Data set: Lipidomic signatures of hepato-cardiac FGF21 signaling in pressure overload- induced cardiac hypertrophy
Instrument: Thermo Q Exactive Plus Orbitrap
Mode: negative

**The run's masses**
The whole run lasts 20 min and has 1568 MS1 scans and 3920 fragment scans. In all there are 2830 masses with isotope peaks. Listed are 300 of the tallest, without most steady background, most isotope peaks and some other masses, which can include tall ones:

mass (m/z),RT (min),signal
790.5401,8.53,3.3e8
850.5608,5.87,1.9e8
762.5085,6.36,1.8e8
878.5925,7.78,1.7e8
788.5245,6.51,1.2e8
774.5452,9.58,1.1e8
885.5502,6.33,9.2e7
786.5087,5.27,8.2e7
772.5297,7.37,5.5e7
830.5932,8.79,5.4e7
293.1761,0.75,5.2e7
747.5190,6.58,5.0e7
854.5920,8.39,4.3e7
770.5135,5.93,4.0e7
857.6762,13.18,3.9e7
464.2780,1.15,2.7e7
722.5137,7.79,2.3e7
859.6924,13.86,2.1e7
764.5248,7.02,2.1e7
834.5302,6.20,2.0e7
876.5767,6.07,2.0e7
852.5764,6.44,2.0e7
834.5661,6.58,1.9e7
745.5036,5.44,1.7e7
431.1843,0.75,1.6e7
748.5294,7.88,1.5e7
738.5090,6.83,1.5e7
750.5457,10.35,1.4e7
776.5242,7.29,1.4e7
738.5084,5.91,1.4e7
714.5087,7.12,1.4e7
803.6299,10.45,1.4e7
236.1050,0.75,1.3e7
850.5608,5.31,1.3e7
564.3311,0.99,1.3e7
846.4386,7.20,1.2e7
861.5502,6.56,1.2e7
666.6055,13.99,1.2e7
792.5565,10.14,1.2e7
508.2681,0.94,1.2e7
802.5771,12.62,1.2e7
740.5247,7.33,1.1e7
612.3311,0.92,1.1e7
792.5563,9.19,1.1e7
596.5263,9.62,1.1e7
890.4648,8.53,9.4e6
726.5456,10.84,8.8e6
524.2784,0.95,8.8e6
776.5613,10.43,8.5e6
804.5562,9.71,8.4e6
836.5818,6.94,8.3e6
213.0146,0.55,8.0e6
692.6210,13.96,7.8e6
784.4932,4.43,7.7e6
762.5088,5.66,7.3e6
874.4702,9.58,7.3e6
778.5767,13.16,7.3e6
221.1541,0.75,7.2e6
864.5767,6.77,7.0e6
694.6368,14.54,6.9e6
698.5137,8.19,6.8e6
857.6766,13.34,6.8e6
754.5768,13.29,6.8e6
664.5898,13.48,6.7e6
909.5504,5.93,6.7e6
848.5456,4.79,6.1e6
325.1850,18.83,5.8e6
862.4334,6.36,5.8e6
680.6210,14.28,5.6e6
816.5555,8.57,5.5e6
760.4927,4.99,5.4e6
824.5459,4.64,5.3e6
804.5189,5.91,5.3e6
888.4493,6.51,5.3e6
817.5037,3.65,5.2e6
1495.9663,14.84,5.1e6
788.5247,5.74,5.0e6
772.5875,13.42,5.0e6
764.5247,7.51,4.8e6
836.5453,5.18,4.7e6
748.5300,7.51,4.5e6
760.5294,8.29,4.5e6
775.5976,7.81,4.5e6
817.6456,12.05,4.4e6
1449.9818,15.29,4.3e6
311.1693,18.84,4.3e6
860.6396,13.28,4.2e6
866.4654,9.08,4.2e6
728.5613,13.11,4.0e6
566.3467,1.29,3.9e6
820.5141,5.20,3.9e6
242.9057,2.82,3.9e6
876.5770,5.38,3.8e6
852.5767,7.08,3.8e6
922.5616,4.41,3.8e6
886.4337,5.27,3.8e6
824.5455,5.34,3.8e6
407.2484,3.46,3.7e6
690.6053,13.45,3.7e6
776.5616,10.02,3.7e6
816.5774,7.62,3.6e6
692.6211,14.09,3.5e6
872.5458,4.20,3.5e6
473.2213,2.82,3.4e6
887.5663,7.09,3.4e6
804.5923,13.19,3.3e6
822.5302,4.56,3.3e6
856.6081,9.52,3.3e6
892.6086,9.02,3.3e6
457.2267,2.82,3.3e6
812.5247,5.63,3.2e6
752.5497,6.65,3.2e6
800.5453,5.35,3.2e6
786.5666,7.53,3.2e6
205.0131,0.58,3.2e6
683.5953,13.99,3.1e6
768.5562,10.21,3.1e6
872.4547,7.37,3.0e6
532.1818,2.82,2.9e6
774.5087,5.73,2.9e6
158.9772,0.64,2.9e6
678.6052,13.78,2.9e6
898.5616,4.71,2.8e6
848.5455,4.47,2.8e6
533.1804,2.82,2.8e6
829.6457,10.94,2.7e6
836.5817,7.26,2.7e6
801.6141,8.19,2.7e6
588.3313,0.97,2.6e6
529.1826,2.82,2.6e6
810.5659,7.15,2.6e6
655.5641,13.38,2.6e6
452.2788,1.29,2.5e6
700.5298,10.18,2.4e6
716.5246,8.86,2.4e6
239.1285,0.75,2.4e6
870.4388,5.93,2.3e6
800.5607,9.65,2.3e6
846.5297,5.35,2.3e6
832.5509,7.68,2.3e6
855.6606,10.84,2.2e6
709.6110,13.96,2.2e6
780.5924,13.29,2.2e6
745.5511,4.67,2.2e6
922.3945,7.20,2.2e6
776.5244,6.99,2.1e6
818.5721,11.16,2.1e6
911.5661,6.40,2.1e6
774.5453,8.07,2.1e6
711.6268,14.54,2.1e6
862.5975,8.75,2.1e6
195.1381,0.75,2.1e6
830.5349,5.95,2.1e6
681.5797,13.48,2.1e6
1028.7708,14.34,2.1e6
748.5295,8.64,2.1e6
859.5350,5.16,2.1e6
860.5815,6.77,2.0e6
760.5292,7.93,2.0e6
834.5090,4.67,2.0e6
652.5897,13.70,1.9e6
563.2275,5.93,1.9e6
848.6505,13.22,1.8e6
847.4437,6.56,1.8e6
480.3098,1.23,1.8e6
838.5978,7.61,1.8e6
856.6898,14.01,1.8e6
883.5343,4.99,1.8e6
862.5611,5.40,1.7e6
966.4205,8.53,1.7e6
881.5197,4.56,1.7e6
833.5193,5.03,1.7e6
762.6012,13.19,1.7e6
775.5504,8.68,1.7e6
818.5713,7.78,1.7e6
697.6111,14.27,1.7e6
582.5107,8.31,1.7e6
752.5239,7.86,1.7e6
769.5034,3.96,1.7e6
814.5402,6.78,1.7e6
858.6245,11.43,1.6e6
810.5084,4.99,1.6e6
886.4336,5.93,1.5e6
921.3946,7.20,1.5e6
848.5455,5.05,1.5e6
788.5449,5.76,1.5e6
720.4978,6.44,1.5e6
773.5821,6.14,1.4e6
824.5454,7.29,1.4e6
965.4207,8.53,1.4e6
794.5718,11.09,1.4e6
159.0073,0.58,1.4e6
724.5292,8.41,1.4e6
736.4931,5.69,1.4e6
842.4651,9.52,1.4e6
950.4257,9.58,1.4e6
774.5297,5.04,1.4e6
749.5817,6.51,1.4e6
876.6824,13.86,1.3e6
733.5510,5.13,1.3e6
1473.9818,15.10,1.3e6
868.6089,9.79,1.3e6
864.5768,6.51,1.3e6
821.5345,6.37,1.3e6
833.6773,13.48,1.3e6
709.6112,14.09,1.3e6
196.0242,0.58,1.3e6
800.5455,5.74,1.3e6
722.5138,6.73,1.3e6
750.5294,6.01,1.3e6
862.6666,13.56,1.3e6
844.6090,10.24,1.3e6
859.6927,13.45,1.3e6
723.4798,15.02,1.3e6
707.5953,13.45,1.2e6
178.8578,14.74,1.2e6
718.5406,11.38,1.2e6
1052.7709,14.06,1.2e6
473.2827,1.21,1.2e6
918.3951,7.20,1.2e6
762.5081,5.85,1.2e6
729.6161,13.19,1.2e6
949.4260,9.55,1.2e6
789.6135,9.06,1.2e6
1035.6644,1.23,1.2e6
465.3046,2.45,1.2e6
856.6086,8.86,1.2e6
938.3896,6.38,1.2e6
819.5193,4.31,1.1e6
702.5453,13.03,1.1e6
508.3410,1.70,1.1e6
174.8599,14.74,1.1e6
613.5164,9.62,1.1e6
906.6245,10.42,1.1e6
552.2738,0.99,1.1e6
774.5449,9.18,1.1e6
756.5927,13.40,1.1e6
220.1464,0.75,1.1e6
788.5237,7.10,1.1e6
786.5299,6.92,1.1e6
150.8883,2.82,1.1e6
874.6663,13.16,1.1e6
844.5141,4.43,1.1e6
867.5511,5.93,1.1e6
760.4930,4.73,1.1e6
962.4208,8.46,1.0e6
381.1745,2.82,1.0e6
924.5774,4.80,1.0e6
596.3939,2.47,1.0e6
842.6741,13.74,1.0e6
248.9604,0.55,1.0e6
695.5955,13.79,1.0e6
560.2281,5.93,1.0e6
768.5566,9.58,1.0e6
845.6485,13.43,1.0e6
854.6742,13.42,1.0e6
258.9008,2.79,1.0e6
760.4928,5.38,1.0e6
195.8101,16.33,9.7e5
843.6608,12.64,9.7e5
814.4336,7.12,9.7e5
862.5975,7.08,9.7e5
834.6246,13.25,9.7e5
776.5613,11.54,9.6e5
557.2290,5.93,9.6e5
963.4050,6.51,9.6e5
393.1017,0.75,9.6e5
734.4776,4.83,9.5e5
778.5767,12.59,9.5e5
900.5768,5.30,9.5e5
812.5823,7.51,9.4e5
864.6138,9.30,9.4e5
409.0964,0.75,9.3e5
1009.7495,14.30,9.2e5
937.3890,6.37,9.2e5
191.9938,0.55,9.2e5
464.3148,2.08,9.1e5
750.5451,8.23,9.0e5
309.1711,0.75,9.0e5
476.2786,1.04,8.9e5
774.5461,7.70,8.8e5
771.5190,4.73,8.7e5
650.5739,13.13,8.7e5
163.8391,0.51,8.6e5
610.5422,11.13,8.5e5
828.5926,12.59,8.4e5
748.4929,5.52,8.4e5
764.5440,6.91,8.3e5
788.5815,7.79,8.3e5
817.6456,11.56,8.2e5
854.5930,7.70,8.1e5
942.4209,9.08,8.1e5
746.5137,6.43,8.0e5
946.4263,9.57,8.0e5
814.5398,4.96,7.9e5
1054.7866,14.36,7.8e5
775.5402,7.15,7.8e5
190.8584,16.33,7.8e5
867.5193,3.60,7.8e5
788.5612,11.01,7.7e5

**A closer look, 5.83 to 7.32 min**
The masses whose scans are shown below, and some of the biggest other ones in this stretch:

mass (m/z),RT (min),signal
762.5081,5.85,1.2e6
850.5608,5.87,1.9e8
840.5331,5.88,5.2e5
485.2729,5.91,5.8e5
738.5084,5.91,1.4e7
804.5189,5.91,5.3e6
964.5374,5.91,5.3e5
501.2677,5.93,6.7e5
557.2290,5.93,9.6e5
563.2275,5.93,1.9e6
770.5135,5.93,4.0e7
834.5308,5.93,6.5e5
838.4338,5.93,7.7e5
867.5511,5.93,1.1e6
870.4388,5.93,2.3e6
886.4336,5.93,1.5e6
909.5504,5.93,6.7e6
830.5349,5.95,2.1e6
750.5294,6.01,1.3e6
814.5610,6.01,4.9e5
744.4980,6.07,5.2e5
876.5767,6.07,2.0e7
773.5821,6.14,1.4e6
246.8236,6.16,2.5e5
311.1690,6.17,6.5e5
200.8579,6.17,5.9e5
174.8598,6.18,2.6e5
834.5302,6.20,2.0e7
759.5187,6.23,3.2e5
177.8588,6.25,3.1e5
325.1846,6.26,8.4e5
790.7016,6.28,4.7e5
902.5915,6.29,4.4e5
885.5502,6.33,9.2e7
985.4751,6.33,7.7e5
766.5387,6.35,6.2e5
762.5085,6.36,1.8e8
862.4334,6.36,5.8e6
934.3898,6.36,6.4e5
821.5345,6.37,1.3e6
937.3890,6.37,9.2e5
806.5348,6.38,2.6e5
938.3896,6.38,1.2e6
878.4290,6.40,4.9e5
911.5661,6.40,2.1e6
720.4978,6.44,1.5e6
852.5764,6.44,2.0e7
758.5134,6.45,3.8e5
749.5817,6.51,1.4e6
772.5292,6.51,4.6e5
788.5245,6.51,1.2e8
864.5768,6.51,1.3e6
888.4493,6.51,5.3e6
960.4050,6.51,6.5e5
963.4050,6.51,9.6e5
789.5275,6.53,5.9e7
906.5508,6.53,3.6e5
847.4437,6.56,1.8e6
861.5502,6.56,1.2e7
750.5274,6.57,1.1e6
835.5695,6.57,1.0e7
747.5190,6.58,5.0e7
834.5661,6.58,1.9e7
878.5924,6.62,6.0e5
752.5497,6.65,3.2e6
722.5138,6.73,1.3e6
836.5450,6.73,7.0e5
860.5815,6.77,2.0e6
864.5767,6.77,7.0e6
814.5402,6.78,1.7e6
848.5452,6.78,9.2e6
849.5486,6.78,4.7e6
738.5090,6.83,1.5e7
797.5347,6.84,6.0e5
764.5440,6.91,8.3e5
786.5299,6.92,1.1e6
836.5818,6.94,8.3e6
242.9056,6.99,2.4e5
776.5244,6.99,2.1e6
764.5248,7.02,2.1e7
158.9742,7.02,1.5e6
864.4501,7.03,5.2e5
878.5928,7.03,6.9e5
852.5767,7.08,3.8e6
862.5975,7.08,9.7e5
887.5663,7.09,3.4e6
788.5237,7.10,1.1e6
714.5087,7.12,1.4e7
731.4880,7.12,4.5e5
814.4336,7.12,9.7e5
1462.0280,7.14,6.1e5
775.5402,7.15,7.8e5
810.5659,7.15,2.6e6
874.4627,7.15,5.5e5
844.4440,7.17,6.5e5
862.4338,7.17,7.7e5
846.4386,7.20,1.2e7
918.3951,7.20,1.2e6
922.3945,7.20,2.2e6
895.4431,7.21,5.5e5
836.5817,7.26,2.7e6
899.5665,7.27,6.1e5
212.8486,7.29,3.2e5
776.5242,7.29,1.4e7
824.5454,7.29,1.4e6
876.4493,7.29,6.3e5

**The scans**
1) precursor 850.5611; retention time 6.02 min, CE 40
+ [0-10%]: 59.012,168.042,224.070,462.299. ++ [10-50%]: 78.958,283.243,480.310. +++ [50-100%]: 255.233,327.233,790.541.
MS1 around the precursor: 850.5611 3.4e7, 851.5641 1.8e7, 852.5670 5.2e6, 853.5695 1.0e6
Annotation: Fragments are those of a phosphatidylcholine. Mass fits PC 16:0_22:6, C46H80NO8P, as [M+HCOO]-.
Annotated peaks:
168.042 C4H11NO4P-
224.070 C7H15NO5P-
255.233 C16H31O2-
283.243 C21H31-
327.233 C22H31O2-
480.310 C23H47NO7P-
790.541 C45H77NO8P- (C2H4O2 lost)

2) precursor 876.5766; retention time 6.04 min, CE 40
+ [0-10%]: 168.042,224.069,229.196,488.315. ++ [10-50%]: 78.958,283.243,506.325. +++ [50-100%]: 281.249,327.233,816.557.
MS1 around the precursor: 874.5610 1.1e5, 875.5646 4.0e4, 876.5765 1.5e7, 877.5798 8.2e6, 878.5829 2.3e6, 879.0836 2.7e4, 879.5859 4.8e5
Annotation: PC 18:1_22:6, C48H82NO8P, [M+HCOO]-; phosphatidylcholine by its class-specific fragments.
Annotated peaks:
168.042 C4H11NO4P-
224.069 C7H15NO5P-
229.196 C17H25-
281.249 C18H33O2-
283.243 C21H31-
327.233 C22H31O2-
506.325 C25H49NO7P-

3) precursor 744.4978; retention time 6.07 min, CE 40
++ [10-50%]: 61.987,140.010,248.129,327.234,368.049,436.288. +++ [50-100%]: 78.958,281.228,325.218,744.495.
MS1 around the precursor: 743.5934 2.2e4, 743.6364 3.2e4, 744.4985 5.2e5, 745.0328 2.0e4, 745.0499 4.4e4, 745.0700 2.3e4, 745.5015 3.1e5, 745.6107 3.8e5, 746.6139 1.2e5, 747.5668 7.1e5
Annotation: Ion formula C43H71NO7P-; adduct and structure open.

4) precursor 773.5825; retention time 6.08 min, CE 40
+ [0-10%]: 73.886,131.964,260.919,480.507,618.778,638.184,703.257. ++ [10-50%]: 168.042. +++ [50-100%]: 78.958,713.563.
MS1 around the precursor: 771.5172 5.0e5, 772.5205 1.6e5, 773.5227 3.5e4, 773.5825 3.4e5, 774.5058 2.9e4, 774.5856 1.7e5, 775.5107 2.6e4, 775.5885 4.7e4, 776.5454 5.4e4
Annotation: [M+HCOO]- of SM 36:2;O2, C41H81N2O6P (rule-based lipid annotation).
Annotated peaks:
168.042 C4H11NO4P-

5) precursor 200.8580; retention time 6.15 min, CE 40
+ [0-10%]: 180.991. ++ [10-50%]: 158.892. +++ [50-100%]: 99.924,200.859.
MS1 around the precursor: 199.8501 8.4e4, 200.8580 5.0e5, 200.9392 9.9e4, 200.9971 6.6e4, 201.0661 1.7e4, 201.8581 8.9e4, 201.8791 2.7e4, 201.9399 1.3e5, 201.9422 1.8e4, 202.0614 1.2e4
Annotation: Likely inorganic or metal-containing ion. Estimated probability 0.80.

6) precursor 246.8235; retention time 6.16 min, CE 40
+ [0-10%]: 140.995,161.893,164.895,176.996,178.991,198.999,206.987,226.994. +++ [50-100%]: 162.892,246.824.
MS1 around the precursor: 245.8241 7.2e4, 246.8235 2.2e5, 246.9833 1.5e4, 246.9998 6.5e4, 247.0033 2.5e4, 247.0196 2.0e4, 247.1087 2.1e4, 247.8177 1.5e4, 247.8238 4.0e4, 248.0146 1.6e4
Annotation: Likely inorganic or metal-containing ion. Estimated probability 0.80.

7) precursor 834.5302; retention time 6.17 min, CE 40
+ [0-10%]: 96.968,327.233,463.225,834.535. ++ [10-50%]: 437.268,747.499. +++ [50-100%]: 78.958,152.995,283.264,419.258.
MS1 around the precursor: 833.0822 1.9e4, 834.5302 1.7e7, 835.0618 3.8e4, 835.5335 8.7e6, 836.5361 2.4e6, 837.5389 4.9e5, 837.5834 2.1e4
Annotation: The fragments point to phosphatidylserine: PS 18:0_22:6, C46H78NO10P, [M-H]-.
Annotated peaks:
152.995 C3H6O5P-
283.264 C18H35O2-
327.233 C22H31O2-
419.258 C28H35O3-
437.268 C21H42O7P-
463.225 C25H36O6P-
834.535 C46H77NO10P- precursor

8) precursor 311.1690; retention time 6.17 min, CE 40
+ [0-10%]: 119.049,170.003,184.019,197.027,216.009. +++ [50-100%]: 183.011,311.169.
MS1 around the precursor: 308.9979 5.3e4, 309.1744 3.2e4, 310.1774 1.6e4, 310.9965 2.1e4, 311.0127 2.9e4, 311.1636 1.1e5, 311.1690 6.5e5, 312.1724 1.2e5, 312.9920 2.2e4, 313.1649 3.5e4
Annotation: Tentative composition C17H27O3S-. The call may need more than this one scan. Estimated probability 0.82.
Candidates for C17H28O3S [M-H]-, with the chance of each:
4-undecan-3-ylbenzenesulfonic acid, CCCCCCCCC(CC)c1ccc(S(=O)(=O)O)cc1, p=0.09
4-undecan-6-ylbenzenesulfonic acid, CCCCCC(CCCCC)c1ccc(S(=O)(=O)O)cc1, p=0.08
C11-LAS, CCCCCCC(CCCC)c1ccc(S(=O)(=O)O)cc1, p=0.05
4-undecan-2-ylbenzenesulfonic acid, CCCCCCCCCC(C)c1ccc(S(=O)(=O)O)cc1, p=0.05
not listed, p=0.73
Annotated peaks:
183.011 C8H7O3S-
197.027 C9H9O3S-
311.169 C17H27O3S- precursor

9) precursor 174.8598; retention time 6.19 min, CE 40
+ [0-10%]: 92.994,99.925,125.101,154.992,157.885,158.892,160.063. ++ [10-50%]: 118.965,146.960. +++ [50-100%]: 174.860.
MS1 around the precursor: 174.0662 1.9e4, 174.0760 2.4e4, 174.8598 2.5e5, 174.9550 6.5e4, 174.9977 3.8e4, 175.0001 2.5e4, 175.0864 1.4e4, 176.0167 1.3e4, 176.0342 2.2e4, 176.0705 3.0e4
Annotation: Likely inorganic or metal-containing ion. Estimated probability 0.80.

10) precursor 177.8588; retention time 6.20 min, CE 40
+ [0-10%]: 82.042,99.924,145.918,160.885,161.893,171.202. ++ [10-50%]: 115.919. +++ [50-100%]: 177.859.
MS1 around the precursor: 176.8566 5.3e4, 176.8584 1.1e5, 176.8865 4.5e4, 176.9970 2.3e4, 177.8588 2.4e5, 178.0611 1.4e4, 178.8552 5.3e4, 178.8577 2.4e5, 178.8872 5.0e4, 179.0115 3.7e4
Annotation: Likely inorganic or metal-containing ion. Estimated probability 0.80.

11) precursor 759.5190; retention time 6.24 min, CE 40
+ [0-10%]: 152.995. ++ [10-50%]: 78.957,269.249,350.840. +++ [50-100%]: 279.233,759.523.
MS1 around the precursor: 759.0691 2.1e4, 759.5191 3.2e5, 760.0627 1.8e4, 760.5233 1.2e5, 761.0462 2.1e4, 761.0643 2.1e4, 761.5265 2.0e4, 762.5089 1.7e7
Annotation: Lipid: PG 17:0_18:2 (C41H77O10P, [M-H]-).
Annotated peaks:
269.249 C17H33O2-
279.233 C18H31O2-
759.523 C41H76O10P- precursor

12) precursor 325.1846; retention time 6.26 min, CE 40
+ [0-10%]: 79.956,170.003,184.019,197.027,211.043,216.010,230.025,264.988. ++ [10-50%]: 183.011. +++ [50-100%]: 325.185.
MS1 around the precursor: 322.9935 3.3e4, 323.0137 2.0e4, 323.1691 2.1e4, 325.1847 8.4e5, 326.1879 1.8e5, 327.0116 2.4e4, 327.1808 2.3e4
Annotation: Tentatively 4-dodecan-6-ylbenzenesulfonic acid, CCCCCCC(CCCCC)c1ccc(S(=O)(=O)O)cc1 or a related isomer (C18H30O3S, [M-H]-). Estimated probability 0.52.
Annotated peaks:
183.011 C8H7O3S-
197.027 C9H9O3S-
325.185 C18H29O3S- precursor

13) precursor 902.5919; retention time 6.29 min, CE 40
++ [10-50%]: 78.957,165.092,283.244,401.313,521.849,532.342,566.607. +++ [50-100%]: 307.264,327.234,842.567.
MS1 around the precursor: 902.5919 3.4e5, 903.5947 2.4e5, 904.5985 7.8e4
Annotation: Level 3: PC 20:2_22:6 | C50H84NO8P | [M+HCOO]-.
Annotated peaks:
165.092 C10H13O2-
283.244 C21H31-
307.264 C20H35O2-
532.342 C34H46NO4-

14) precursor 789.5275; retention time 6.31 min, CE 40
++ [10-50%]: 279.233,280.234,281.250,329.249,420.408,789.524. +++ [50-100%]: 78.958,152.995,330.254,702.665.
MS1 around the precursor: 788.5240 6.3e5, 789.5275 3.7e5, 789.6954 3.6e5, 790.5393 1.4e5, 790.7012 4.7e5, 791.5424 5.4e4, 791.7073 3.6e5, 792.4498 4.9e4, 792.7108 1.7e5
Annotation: Ion formula C45H75NO8P-; adduct and structure open. The selected precursor is its M+1 isotope peak.

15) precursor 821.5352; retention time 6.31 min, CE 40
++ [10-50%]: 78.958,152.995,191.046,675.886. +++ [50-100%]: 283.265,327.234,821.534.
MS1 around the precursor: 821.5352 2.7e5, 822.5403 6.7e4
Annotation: PG 18:0_22:6, C46H79O10P, [M-H]-; phosphatidylglycerol (or its isomer BMP) by its class-specific fragments.
Annotated peaks:
152.995 C3H6O5P-
327.234 C22H31O2-
821.534 C46H78O10P- precursor

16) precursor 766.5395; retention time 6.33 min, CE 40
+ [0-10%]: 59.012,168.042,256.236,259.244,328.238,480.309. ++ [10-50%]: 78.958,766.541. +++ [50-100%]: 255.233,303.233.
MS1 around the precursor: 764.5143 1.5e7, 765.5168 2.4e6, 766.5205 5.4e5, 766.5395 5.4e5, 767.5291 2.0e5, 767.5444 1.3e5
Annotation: Ion C43H77NO8P-, likely [M-H]- of C43H78NO8P; structure open. Estimated probability 0.99. The spectrum may be mixed.
Candidates for C43H78NO8P [M-H]-, with the chance of each:
CCCCCC=CCC=CCC=CCC=CCCCC(=O)OC(COC(=O)CCCCCCCCCCCCCCC)COP(=O)(O)OCCN(C)C, p=0.17
CCC=CCC=CCC=CCC=CCCCCCCC(=O)OCC(COP(=O)(O)OCCN(C)C)OC(=O)CCCCCCCCCCCCCCC, p=0.06
not listed, p=0.77
Annotated peaks:
168.042 C4H11NO4P-
255.233 C16H31O2-
259.244 C19H31-
303.233 C20H31O2-
480.309 C23H47NO7P-
766.541 C43H77NO8P- precursor

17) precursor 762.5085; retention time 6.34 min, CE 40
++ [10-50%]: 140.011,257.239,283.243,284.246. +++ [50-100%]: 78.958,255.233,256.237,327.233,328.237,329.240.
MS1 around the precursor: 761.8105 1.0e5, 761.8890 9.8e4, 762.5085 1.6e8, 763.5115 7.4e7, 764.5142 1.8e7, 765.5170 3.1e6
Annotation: Fragments are those of a phosphatidylethanolamine. Mass fits PE 16:0_22:6, C43H74NO8P, as [M-H]-.
Annotated peaks:
140.011 C2H7NO4P-
255.233 C16H31O2-
283.243 C21H31-
327.233 C22H31O2-

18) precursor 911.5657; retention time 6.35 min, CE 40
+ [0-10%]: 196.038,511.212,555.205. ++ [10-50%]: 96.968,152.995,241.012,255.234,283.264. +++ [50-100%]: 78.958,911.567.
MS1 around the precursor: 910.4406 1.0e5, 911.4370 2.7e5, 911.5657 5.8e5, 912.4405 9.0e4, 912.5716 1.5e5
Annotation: [M-H]- of PI 40:5, C49H85O13P (rule-based lipid annotation). Only the total of carbons and double bonds is known.
Annotated peaks:
241.012 C6H10O8P-
283.264 C18H35O2-
911.567 C49H84O13P- precursor

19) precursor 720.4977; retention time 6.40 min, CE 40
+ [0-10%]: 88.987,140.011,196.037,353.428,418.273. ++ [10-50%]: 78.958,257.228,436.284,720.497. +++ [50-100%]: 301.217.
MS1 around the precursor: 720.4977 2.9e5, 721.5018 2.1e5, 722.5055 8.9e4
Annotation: Ion C41H71NO7P-, likely [M-H]- of C41H72NO7P; structure open. Estimated probability 0.98.
Annotated peaks:
140.011 C2H7NO4P-
257.228 C19H29-
301.217 C20H29O2-
418.273 C21H41NO5P-
436.284 C21H43NO6P-
720.497 C41H71NO7P- precursor

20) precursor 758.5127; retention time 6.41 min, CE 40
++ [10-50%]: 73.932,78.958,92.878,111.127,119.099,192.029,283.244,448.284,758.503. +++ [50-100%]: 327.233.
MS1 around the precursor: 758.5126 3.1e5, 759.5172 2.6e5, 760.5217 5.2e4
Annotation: Ion C44H73NO7P-, likely [M-H]- of C44H74NO7P; structure open. Estimated probability 0.90. Likely class: Glycerophospholipids.
Annotated peaks:
192.029 C9H6NO4-
283.244 C21H31-
327.233 C22H31O2-

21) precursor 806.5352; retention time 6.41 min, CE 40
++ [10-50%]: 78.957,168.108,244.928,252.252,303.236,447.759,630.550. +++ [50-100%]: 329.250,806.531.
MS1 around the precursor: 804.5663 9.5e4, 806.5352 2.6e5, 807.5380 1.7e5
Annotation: Tentative composition C45H77NO9P-. This scan alone may not settle the call.

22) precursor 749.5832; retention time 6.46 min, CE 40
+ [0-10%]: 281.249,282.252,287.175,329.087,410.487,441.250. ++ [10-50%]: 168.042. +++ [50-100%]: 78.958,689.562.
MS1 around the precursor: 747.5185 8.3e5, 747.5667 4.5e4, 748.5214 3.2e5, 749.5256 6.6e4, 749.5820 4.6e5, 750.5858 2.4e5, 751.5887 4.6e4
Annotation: SM 34:0;O2, C39H81N2O6P, [M+HCOO]-; sphingomyelin by its class-specific fragments.
Annotated peaks:
168.042 C4H11NO4P-

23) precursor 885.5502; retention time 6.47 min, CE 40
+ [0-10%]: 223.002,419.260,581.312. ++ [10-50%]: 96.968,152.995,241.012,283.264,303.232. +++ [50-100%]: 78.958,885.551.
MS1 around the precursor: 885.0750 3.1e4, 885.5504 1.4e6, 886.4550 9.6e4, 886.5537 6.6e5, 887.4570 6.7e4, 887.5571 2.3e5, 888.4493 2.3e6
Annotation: [M-H]- of PI 18:0_20:4, C47H83O13P (rule-based lipid annotation).
Annotated peaks:
152.995 C3H6O5P-
223.002 C6H8O7P-
241.012 C6H10O8P-
283.264 C18H35O2-
419.260 C28H35O3-
885.551 C47H82O13P- precursor

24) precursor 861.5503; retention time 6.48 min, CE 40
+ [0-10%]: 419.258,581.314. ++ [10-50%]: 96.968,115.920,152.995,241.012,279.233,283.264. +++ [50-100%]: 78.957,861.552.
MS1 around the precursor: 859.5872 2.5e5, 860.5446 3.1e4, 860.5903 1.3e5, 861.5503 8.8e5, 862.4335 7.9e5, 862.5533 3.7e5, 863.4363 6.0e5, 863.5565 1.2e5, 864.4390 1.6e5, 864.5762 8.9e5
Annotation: PI 18:0_18:2, C45H83O13P, [M-H]-; phosphatidylinositol by its class-specific fragments.
Annotated peaks:
152.995 C3H6O5P-
241.012 C6H10O8P-
279.233 C18H31O2-
283.264 C18H35O2-
861.552 C45H82O13P- precursor

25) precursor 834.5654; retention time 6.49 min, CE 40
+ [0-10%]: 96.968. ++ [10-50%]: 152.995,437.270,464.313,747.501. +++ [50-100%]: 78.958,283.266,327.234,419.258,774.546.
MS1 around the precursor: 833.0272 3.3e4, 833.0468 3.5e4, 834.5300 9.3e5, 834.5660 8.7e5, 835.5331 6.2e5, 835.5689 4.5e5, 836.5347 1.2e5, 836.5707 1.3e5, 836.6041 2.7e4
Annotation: Ion formula C47H81NO9P-; adduct and structure open. Estimated probability 1.00. The spectrum may be mixed.
Annotated peaks:
152.995 C3H6O5P-
327.234 C22H31O2-
419.258 C28H35O3-
437.270 C28H37O4-
464.313 C23H47NO6P-
747.501 C46H70NO5P-•
774.546 C45H77NO7P- (C2H4O2 lost)

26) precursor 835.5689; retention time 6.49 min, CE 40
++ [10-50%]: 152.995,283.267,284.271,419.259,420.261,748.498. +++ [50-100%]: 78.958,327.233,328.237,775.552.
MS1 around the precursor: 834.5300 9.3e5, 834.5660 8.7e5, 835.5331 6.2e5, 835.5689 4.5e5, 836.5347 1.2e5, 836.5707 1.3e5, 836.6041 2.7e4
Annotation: Ion formula C47H81NO9P-; adduct and structure open. Estimated probability 0.98. Likely class: Glycerophospholipids. The selected precursor is its M+1 isotope peak. The spectrum may be mixed.

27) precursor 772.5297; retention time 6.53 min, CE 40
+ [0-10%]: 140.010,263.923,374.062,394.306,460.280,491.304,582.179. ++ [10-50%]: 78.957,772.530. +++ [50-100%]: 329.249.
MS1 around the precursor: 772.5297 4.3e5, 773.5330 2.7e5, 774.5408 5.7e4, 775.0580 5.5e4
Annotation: Tentative composition C45H75NO7P-. This ion alone may not settle the call. Estimated probability 0.52.
Annotated peaks:
329.249 C22H33O2-
772.530 C45H75NO7P- precursor

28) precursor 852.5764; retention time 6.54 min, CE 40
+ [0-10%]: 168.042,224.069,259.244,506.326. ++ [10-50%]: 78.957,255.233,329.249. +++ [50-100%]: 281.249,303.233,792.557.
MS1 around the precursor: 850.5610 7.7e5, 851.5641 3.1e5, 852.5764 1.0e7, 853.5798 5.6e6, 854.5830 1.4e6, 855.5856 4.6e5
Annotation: Lipid: PC 38:5 (C46H82NO8P, [M+HCOO]-). Only the total of carbons and double bonds is known.
Annotated peaks:
168.042 C4H11NO4P-
255.233 C16H31O2-
281.249 C18H33O2-
303.233 C20H31O2-
329.249 C22H33O2-
506.326 C25H49NO7P-

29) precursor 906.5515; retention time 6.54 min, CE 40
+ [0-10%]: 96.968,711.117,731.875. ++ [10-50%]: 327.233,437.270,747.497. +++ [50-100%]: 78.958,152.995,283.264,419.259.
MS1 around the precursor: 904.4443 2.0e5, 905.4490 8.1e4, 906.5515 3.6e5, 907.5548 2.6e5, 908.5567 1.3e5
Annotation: Lipid PS 41:7 (C47H78NO10P, [M+CH3COO]-); chains and positions are not fixed. Estimated probability 1.00.
Annotated peaks:
152.995 C3H6O5P-
283.264 C18H35O2-
327.233 C22H31O2-
419.259 C28H35O3-
437.270 C28H37O4-
747.497 C43H72O8P-

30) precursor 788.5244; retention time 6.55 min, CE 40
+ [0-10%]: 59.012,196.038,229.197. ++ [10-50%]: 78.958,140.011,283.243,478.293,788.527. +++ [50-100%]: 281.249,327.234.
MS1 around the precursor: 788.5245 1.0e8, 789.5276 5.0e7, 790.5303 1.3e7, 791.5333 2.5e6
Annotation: phosphatidylethanolamine; PE 18:1_22:6; C45H76NO8P; [M-H]-.
Annotated peaks:
140.011 C2H7NO4P-
196.038 C5H11NO5P-
229.197 C17H25-
281.249 C18H33O2-
283.243 C21H31-
327.234 C22H31O2-
478.293 C23H45NO7P-
788.527 C45H75NO8P- precursor

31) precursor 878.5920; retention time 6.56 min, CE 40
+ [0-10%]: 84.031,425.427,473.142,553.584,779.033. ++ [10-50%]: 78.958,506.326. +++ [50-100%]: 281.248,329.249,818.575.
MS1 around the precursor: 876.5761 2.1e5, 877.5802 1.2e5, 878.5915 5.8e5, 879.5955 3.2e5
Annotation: phosphatidylcholine; PC 18:1_22:5; C48H84NO8P; [M+HCOO]-.
Annotated peaks:
281.248 C18H33O2-
506.326 C25H49NO7P-

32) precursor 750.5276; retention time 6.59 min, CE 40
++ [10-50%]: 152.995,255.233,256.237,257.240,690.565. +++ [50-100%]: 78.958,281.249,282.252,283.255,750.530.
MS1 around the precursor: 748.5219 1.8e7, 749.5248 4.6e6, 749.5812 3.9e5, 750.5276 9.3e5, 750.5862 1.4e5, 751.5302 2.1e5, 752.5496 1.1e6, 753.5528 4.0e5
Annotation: Ion formula C39H77NO10P-; adduct and structure open. This scan alone may not settle the call.

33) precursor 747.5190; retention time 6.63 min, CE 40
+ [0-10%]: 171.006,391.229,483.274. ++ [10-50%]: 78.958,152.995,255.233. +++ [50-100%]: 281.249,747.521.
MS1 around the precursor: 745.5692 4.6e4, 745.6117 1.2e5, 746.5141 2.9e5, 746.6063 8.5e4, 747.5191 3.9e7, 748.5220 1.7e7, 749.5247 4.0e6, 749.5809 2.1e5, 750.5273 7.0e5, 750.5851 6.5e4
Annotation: Lipid: PG 16:0_18:1 (C40H77O10P, [M-H]-).
Annotated peaks:
152.995 C3H6O5P-
255.233 C16H31O2-
281.249 C18H33O2-
747.521 C40H76O10P- precursor

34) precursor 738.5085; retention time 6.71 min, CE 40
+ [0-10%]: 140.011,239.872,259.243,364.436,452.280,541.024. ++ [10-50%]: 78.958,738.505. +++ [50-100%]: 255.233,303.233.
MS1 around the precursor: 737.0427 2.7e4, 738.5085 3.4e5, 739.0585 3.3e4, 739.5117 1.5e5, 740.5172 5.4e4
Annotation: phosphatidylethanolamine; PE 16:0_20:4; C41H74NO8P; [M-H]-.
Annotated peaks:
255.233 C16H31O2-
303.233 C20H31O2-
738.505 C41H73NO8P- precursor

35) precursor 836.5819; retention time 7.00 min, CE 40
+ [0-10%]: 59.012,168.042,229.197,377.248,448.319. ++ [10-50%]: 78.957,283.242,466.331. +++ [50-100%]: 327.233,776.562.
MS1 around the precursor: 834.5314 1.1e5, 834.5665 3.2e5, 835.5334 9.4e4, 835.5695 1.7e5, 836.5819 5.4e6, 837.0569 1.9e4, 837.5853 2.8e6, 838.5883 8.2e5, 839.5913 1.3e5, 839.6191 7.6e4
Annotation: Lipid PC O-38:6 (C46H82NO7P, [M+HCOO]-); chains and positions are not fixed. Estimated probability 0.94.
Annotated peaks:
283.242 C21H31-
327.233 C22H31O2-
448.319 C23H47NO5P-

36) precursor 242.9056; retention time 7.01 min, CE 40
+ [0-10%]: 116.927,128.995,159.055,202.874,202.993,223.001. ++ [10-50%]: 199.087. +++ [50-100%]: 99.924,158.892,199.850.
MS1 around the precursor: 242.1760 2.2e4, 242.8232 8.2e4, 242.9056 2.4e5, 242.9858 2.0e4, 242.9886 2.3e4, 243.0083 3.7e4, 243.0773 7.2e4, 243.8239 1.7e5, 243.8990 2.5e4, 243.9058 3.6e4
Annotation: Likely inorganic or metal-containing ion. Estimated probability 0.80. The spectrum may be mixed.

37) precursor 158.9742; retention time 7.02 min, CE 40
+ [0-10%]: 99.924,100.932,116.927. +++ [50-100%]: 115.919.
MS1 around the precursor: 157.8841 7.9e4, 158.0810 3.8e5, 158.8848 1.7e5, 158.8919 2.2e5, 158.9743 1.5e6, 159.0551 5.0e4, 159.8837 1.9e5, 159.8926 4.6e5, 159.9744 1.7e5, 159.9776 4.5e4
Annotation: Likely inorganic or metal-containing ion. Estimated probability 0.80.

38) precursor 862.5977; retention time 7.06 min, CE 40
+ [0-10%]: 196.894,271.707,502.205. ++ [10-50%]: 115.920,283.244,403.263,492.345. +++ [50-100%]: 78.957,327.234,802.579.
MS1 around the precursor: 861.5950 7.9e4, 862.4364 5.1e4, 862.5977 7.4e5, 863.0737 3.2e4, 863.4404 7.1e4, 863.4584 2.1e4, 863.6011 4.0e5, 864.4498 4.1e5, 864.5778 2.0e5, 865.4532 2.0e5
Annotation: Tentatively the lipid PC O-40:7 (C48H84NO7P, [M+HCOO]-).

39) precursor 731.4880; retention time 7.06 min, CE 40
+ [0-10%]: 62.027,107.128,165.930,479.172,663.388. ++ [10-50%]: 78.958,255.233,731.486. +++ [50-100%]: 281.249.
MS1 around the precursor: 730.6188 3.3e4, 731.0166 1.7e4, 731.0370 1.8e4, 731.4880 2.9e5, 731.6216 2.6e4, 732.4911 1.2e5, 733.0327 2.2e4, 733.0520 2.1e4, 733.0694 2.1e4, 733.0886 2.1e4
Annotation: Candidate ion formulas, none certain: C39H72O10P-, score 0.88. Top candidate: [M-H]- of C39H73O10P. Under C39H72O10P-: assigned product ions: 281.249 C18H33O2-, 255.233 C16H31O2-.

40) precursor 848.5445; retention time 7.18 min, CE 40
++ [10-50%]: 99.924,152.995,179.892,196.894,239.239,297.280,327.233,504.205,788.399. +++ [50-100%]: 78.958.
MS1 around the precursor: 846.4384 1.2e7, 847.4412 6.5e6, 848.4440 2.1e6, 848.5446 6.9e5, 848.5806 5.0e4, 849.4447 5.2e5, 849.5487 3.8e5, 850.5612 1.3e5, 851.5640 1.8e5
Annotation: Tentative composition C47H79NO10P-. Some main peaks are unassigned, so the spectrum may be mixed. The spectrum may be mixed.

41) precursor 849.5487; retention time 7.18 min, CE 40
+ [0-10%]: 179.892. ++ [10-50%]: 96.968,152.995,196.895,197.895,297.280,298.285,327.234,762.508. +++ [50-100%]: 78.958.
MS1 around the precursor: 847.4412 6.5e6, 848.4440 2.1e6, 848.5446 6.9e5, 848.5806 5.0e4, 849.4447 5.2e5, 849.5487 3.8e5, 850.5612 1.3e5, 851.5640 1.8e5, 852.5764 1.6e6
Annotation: Tentative composition C47H79NO10P-. The selected precursor is its M+1 isotope peak. The spectrum may be mixed.

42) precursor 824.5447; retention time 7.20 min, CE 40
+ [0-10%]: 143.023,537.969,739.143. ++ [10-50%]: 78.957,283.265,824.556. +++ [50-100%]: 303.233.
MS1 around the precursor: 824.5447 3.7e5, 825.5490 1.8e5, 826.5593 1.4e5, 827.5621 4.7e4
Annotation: Likely the lipid PS 39:4 (C45H80NO10P, [M-H]-). This scan alone may not settle the call. Estimated probability 0.78.
Annotated peaks:
283.265 C18H35O2-
303.233 C20H31O2-

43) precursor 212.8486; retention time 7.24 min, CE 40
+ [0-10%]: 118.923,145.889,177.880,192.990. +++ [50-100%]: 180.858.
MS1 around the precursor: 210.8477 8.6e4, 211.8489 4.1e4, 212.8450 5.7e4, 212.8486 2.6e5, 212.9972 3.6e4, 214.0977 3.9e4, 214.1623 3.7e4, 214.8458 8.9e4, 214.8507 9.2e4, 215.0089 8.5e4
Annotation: Likely inorganic or metal-containing ion. Estimated probability 0.80.

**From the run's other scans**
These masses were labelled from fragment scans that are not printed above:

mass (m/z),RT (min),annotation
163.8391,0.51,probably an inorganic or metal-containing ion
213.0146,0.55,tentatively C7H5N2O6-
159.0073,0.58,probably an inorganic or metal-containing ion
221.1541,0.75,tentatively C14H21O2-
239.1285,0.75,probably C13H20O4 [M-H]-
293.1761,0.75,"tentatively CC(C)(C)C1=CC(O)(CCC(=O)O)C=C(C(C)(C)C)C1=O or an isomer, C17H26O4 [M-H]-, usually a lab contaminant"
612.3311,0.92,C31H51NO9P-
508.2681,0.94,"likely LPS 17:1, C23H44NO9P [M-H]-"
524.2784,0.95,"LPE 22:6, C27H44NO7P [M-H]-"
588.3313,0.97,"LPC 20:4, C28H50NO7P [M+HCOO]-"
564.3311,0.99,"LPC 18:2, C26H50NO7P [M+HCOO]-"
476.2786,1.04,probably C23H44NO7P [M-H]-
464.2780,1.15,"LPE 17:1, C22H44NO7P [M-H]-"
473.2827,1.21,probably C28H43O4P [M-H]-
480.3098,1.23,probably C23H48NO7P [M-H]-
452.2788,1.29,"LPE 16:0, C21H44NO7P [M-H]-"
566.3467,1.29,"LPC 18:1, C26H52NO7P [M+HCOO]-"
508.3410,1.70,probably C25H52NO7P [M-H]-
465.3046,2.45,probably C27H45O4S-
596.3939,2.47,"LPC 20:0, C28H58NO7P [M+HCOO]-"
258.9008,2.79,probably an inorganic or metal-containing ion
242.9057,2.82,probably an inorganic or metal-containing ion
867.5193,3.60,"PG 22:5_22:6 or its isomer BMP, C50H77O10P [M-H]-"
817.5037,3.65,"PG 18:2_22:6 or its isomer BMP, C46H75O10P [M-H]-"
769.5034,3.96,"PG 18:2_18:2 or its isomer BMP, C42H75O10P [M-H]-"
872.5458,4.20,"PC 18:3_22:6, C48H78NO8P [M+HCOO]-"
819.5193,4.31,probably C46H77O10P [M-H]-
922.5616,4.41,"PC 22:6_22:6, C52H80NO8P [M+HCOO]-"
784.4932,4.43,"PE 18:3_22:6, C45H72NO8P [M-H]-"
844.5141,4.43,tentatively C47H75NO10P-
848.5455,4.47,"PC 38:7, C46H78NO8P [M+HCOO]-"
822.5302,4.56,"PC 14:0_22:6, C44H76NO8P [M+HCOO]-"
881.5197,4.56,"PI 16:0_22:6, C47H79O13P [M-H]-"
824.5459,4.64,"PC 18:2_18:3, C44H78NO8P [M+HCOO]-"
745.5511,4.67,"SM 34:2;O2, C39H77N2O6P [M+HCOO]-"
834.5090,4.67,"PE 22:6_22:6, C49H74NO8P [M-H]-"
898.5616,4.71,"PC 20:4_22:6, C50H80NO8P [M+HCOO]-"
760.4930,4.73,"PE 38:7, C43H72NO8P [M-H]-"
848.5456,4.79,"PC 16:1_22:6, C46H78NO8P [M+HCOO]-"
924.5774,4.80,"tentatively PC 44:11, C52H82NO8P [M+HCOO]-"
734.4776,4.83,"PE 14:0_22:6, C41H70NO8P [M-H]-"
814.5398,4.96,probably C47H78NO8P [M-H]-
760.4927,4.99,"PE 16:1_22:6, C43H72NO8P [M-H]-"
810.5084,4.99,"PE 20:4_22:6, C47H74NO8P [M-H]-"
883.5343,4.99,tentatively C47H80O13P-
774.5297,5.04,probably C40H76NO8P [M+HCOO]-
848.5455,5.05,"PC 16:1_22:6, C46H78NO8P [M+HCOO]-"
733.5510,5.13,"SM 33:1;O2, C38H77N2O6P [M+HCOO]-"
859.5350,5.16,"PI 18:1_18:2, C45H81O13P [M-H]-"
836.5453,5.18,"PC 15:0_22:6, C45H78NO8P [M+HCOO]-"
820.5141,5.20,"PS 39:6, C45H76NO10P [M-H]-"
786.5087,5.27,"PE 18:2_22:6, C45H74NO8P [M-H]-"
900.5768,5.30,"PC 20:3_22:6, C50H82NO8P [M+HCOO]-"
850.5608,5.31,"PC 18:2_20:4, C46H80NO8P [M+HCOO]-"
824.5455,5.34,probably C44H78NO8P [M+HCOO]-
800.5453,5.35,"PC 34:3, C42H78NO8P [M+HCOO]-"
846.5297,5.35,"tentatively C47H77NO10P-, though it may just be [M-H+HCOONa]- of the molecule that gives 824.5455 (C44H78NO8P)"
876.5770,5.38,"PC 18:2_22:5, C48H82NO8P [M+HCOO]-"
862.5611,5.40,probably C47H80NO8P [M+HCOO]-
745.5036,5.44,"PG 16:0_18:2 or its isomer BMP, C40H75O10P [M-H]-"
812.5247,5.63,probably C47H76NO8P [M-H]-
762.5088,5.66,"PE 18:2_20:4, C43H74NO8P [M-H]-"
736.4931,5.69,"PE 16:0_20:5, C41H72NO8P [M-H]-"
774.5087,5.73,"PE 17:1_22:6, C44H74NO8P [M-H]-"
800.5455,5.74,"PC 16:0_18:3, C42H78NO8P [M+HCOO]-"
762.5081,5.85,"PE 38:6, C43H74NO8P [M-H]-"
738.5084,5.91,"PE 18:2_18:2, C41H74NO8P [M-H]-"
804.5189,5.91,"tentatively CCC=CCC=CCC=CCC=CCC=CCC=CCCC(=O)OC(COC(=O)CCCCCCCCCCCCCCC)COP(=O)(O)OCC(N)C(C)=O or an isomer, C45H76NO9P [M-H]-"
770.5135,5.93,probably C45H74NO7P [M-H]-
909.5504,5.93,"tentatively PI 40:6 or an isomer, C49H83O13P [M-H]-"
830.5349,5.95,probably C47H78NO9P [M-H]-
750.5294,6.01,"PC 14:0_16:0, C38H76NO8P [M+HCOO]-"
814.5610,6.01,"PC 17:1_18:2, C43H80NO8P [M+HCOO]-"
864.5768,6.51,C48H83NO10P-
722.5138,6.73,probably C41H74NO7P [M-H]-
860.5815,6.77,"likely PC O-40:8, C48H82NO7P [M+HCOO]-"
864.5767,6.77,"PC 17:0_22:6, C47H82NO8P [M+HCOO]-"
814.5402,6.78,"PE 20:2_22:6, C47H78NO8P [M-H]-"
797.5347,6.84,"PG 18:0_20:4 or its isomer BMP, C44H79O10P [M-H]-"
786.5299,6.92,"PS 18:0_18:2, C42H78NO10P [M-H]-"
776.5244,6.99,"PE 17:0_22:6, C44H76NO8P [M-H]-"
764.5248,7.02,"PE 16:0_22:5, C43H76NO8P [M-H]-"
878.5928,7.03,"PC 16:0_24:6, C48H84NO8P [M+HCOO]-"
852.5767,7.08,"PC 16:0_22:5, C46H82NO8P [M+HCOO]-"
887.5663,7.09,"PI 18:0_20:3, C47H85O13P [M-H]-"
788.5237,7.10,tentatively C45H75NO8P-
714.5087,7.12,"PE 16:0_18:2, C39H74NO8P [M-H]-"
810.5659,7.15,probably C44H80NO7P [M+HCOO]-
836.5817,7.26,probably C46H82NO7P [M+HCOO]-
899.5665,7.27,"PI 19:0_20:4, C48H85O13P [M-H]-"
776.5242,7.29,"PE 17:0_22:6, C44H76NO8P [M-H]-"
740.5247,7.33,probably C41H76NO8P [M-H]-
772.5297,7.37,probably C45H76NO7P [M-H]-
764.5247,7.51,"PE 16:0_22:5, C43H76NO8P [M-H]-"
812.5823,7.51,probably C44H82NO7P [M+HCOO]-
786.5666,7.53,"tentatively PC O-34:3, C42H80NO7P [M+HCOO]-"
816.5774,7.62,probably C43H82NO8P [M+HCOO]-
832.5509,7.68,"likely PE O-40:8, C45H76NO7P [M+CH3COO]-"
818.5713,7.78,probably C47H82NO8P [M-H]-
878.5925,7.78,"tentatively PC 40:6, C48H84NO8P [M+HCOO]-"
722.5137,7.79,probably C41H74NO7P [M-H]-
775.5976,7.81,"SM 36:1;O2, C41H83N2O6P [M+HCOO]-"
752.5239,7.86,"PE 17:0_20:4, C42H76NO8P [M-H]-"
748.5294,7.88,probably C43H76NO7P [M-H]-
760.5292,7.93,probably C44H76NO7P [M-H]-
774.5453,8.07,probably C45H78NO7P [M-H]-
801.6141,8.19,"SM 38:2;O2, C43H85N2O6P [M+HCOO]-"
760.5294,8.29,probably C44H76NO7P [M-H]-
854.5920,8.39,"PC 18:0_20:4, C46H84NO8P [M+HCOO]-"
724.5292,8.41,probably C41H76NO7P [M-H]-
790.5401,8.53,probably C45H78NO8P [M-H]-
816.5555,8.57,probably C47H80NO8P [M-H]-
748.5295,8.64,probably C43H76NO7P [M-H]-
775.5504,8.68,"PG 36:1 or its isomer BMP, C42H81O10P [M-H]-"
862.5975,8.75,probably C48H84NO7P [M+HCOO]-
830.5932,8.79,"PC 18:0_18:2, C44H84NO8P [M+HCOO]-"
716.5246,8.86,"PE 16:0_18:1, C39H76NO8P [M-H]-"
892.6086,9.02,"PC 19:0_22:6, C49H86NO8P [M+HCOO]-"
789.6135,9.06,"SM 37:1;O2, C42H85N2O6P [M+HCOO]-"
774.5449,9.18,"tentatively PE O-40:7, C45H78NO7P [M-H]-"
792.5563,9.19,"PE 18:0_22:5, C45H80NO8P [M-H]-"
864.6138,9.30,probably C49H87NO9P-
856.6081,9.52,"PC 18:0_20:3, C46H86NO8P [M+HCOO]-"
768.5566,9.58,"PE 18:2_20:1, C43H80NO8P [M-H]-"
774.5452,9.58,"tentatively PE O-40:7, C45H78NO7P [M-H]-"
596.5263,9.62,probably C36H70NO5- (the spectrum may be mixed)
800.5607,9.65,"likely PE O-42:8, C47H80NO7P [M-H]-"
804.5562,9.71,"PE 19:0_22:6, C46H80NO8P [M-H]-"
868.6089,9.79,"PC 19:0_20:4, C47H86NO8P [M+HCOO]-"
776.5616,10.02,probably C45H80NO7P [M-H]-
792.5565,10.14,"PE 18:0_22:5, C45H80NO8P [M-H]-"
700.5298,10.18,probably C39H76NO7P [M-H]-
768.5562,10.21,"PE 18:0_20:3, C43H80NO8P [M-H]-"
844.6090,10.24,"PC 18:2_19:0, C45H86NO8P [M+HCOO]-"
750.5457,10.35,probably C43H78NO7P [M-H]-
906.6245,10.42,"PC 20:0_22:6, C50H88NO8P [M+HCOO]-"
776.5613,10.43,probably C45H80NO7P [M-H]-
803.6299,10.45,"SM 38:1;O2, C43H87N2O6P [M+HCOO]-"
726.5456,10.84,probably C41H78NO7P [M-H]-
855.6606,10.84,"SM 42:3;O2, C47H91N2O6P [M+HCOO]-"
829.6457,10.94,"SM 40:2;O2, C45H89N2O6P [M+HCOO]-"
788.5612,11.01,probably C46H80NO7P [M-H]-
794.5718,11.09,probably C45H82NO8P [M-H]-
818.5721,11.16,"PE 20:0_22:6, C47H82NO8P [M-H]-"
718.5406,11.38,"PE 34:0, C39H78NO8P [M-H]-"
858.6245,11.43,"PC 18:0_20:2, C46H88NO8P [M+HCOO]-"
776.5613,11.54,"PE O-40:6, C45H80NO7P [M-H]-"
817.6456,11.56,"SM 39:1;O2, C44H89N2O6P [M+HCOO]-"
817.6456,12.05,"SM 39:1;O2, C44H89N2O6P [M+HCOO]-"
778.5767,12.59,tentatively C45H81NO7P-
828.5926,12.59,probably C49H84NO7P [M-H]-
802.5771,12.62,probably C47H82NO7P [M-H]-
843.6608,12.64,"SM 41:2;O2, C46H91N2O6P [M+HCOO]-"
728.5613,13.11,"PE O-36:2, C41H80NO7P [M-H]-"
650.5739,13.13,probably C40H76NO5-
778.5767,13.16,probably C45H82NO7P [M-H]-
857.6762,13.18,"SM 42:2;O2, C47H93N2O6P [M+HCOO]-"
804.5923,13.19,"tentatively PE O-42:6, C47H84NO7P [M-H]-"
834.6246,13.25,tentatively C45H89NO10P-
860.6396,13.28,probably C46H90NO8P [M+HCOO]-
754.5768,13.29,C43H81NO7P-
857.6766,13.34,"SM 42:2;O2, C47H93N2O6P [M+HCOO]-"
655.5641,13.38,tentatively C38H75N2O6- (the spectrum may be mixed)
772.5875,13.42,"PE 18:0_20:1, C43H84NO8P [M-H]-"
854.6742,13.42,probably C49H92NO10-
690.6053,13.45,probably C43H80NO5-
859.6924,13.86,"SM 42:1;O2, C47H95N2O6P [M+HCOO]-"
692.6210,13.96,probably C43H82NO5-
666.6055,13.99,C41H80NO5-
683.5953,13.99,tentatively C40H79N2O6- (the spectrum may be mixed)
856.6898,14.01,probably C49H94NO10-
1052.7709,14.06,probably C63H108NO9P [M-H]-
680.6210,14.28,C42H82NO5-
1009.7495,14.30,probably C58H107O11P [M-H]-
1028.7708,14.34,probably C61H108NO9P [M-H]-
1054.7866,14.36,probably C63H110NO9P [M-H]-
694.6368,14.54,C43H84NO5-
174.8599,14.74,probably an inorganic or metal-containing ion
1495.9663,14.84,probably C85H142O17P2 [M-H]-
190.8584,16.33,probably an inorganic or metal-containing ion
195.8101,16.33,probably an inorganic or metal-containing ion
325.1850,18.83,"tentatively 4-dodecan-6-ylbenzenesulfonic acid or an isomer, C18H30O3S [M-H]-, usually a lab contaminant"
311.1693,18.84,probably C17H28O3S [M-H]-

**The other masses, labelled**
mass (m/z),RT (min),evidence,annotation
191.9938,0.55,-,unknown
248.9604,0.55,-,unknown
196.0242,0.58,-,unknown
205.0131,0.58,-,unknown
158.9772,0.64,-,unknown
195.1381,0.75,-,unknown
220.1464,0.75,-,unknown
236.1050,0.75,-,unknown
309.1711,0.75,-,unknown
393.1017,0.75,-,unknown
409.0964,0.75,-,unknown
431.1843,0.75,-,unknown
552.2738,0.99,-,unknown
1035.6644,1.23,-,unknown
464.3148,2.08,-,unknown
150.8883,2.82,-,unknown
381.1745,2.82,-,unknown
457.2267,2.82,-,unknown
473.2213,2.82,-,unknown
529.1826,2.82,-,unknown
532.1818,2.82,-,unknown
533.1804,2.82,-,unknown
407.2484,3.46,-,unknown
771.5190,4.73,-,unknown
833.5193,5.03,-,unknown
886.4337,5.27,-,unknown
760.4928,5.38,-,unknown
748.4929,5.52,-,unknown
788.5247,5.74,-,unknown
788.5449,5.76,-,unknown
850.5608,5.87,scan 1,"PC 16:0_22:6, C46H80NO8P [M+HCOO]-"
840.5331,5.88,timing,probably [M+Cl]- of the molecule that gives 850.5608 (PC 16:0_22:6)
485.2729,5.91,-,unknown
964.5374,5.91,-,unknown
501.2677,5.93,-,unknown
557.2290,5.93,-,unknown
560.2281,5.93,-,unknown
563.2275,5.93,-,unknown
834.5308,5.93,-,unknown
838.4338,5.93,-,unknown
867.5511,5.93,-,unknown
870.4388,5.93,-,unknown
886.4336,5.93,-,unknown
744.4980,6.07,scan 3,probably C43H71NO7P-
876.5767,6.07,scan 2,"PC 18:1_22:6, C48H82NO8P [M+HCOO]-"
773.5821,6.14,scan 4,"SM 36:2;O2, C41H81N2O6P [M+HCOO]-"
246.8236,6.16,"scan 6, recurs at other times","probably an inorganic or metal-containing ion (perhaps background, or a peak's tail)"
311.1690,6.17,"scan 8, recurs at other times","tentatively C17H27O3S- (perhaps background, or a peak's tail)"
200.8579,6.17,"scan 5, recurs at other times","probably an inorganic or metal-containing ion (perhaps background, or a peak's tail)"
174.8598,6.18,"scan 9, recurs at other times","probably an inorganic or metal-containing ion (perhaps background, or a peak's tail)"
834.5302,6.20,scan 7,"PS 18:0_22:6, C46H78NO10P [M-H]-"
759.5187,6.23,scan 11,"PG 17:0_18:2 or its isomer BMP, C41H77O10P [M-H]-"
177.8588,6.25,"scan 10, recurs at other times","probably an inorganic or metal-containing ion (perhaps background, or a peak's tail)"
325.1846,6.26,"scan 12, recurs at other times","tentatively 4-dodecan-6-ylbenzenesulfonic acid or an isomer, C18H30O3S [M-H]-, usually a lab contaminant (perhaps background, or a peak's tail)"
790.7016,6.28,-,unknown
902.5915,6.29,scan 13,"PC 20:2_22:6, C50H84NO8P [M+HCOO]-"
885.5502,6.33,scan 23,"PI 18:0_20:4, C47H83O13P [M-H]-"
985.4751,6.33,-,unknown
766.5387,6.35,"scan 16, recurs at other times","probably C43H78NO8P [M-H]- (the spectrum may be mixed) (perhaps background, or a peak's tail)"
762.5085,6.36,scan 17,"PE 16:0_22:6, C43H74NO8P [M-H]-"
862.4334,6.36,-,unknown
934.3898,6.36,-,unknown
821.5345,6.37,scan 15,"PG 18:0_22:6 or its isomer BMP, C46H79O10P [M-H]-"
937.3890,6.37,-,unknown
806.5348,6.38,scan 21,tentatively C45H77NO9P-
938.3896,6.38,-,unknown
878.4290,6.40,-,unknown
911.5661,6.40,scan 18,"PI 40:5, C49H85O13P [M-H]-"
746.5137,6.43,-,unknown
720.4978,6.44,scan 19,probably C41H72NO7P [M-H]-
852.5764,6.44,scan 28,"PC 38:5, C46H82NO8P [M+HCOO]-"
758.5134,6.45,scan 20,probably C44H74NO7P [M-H]-
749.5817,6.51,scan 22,"SM 34:0;O2, C39H81N2O6P [M+HCOO]-"
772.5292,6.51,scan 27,tentatively C45H75NO7P-
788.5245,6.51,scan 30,"PE 18:1_22:6, C45H76NO8P [M-H]-"
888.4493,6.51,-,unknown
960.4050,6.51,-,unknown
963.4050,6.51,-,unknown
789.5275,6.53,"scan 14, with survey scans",probably an isotope peak of 788.5245
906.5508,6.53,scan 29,"PS 41:7, C47H78NO10P [M+CH3COO]-"
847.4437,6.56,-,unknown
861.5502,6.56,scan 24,"PI 18:0_18:2, C45H83O13P [M-H]-"
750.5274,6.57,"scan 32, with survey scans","probably an isotope peak of 747.5190, and not the ion that its scan alone suggests"
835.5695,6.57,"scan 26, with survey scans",probably an isotope peak of 834.5661
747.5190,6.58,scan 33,"PG 16:0_18:1 or its isomer BMP, C40H77O10P [M-H]-"
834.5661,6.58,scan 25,C47H81NO9P- (the spectrum may be mixed)
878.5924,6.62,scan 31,"PC 18:1_22:5, C48H84NO8P [M+HCOO]-"
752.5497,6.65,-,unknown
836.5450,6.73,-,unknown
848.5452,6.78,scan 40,tentatively C47H79NO10P- (the spectrum may be mixed)
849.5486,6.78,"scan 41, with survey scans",probably an isotope peak of 848.5452
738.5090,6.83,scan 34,"PE 16:0_20:4, C41H74NO8P [M-H]-"
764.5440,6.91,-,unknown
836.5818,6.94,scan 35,"PC O-38:6, C46H82NO7P [M+HCOO]-"
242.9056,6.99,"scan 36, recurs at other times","probably an inorganic or metal-containing ion (perhaps background, or a peak's tail)"
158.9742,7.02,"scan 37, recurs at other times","probably an inorganic or metal-containing ion (perhaps background, or a peak's tail)"
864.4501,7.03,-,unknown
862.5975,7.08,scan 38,"tentatively PC O-40:7, C48H84NO7P [M+HCOO]-"
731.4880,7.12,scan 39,unknown
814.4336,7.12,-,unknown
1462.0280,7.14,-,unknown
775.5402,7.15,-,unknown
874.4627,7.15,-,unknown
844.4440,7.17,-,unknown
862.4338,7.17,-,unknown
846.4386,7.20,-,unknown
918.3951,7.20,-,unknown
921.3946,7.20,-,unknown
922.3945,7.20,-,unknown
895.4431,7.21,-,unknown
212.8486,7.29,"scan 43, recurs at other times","probably an inorganic or metal-containing ion (perhaps background, or a peak's tail)"
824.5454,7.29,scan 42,"likely PS 39:4, C45H80NO10P [M-H]-"
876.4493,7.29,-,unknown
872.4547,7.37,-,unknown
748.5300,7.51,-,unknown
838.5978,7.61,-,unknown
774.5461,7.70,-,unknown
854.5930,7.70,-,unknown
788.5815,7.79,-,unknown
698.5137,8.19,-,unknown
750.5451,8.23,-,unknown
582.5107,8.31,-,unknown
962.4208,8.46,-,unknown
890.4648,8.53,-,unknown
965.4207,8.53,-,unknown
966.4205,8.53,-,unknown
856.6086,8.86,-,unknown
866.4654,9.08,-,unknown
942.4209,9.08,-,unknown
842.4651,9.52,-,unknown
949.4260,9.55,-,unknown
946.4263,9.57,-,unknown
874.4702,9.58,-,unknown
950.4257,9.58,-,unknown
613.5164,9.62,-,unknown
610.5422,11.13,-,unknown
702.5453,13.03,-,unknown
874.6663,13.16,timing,probably [M+NO3]- of the molecule that gives 857.6762 (SM 42:2;O2)
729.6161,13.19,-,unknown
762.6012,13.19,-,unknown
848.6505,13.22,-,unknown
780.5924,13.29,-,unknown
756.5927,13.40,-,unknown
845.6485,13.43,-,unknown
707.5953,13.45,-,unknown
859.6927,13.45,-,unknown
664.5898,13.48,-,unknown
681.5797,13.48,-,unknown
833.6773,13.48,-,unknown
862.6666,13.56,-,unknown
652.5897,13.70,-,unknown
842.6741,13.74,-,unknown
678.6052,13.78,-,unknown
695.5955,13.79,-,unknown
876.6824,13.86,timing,probably [M+NO3]- of the molecule that gives 859.6924 (SM 42:1;O2)
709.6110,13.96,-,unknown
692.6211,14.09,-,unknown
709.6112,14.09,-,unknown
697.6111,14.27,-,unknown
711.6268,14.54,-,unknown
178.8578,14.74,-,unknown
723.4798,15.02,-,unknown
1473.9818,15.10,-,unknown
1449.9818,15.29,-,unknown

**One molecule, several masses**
- At 5.87 min, 2 masses probably come from one molecule, PC 16:0_22:6 (C46H80NO8P): 850.5608 [M+HCOO]- and 840.5331 [M+Cl]-.
- At 13.18 min, 2 masses probably come from one molecule, SM 42:2;O2 (C47H93N2O6P): 857.6762 [M+HCOO]- and 874.6663 [M+NO3]-.
- At 13.86 min, 2 masses probably come from one molecule, SM 42:1;O2 (C47H95N2O6P): 859.6924 [M+HCOO]- and 876.6824 [M+NO3]-.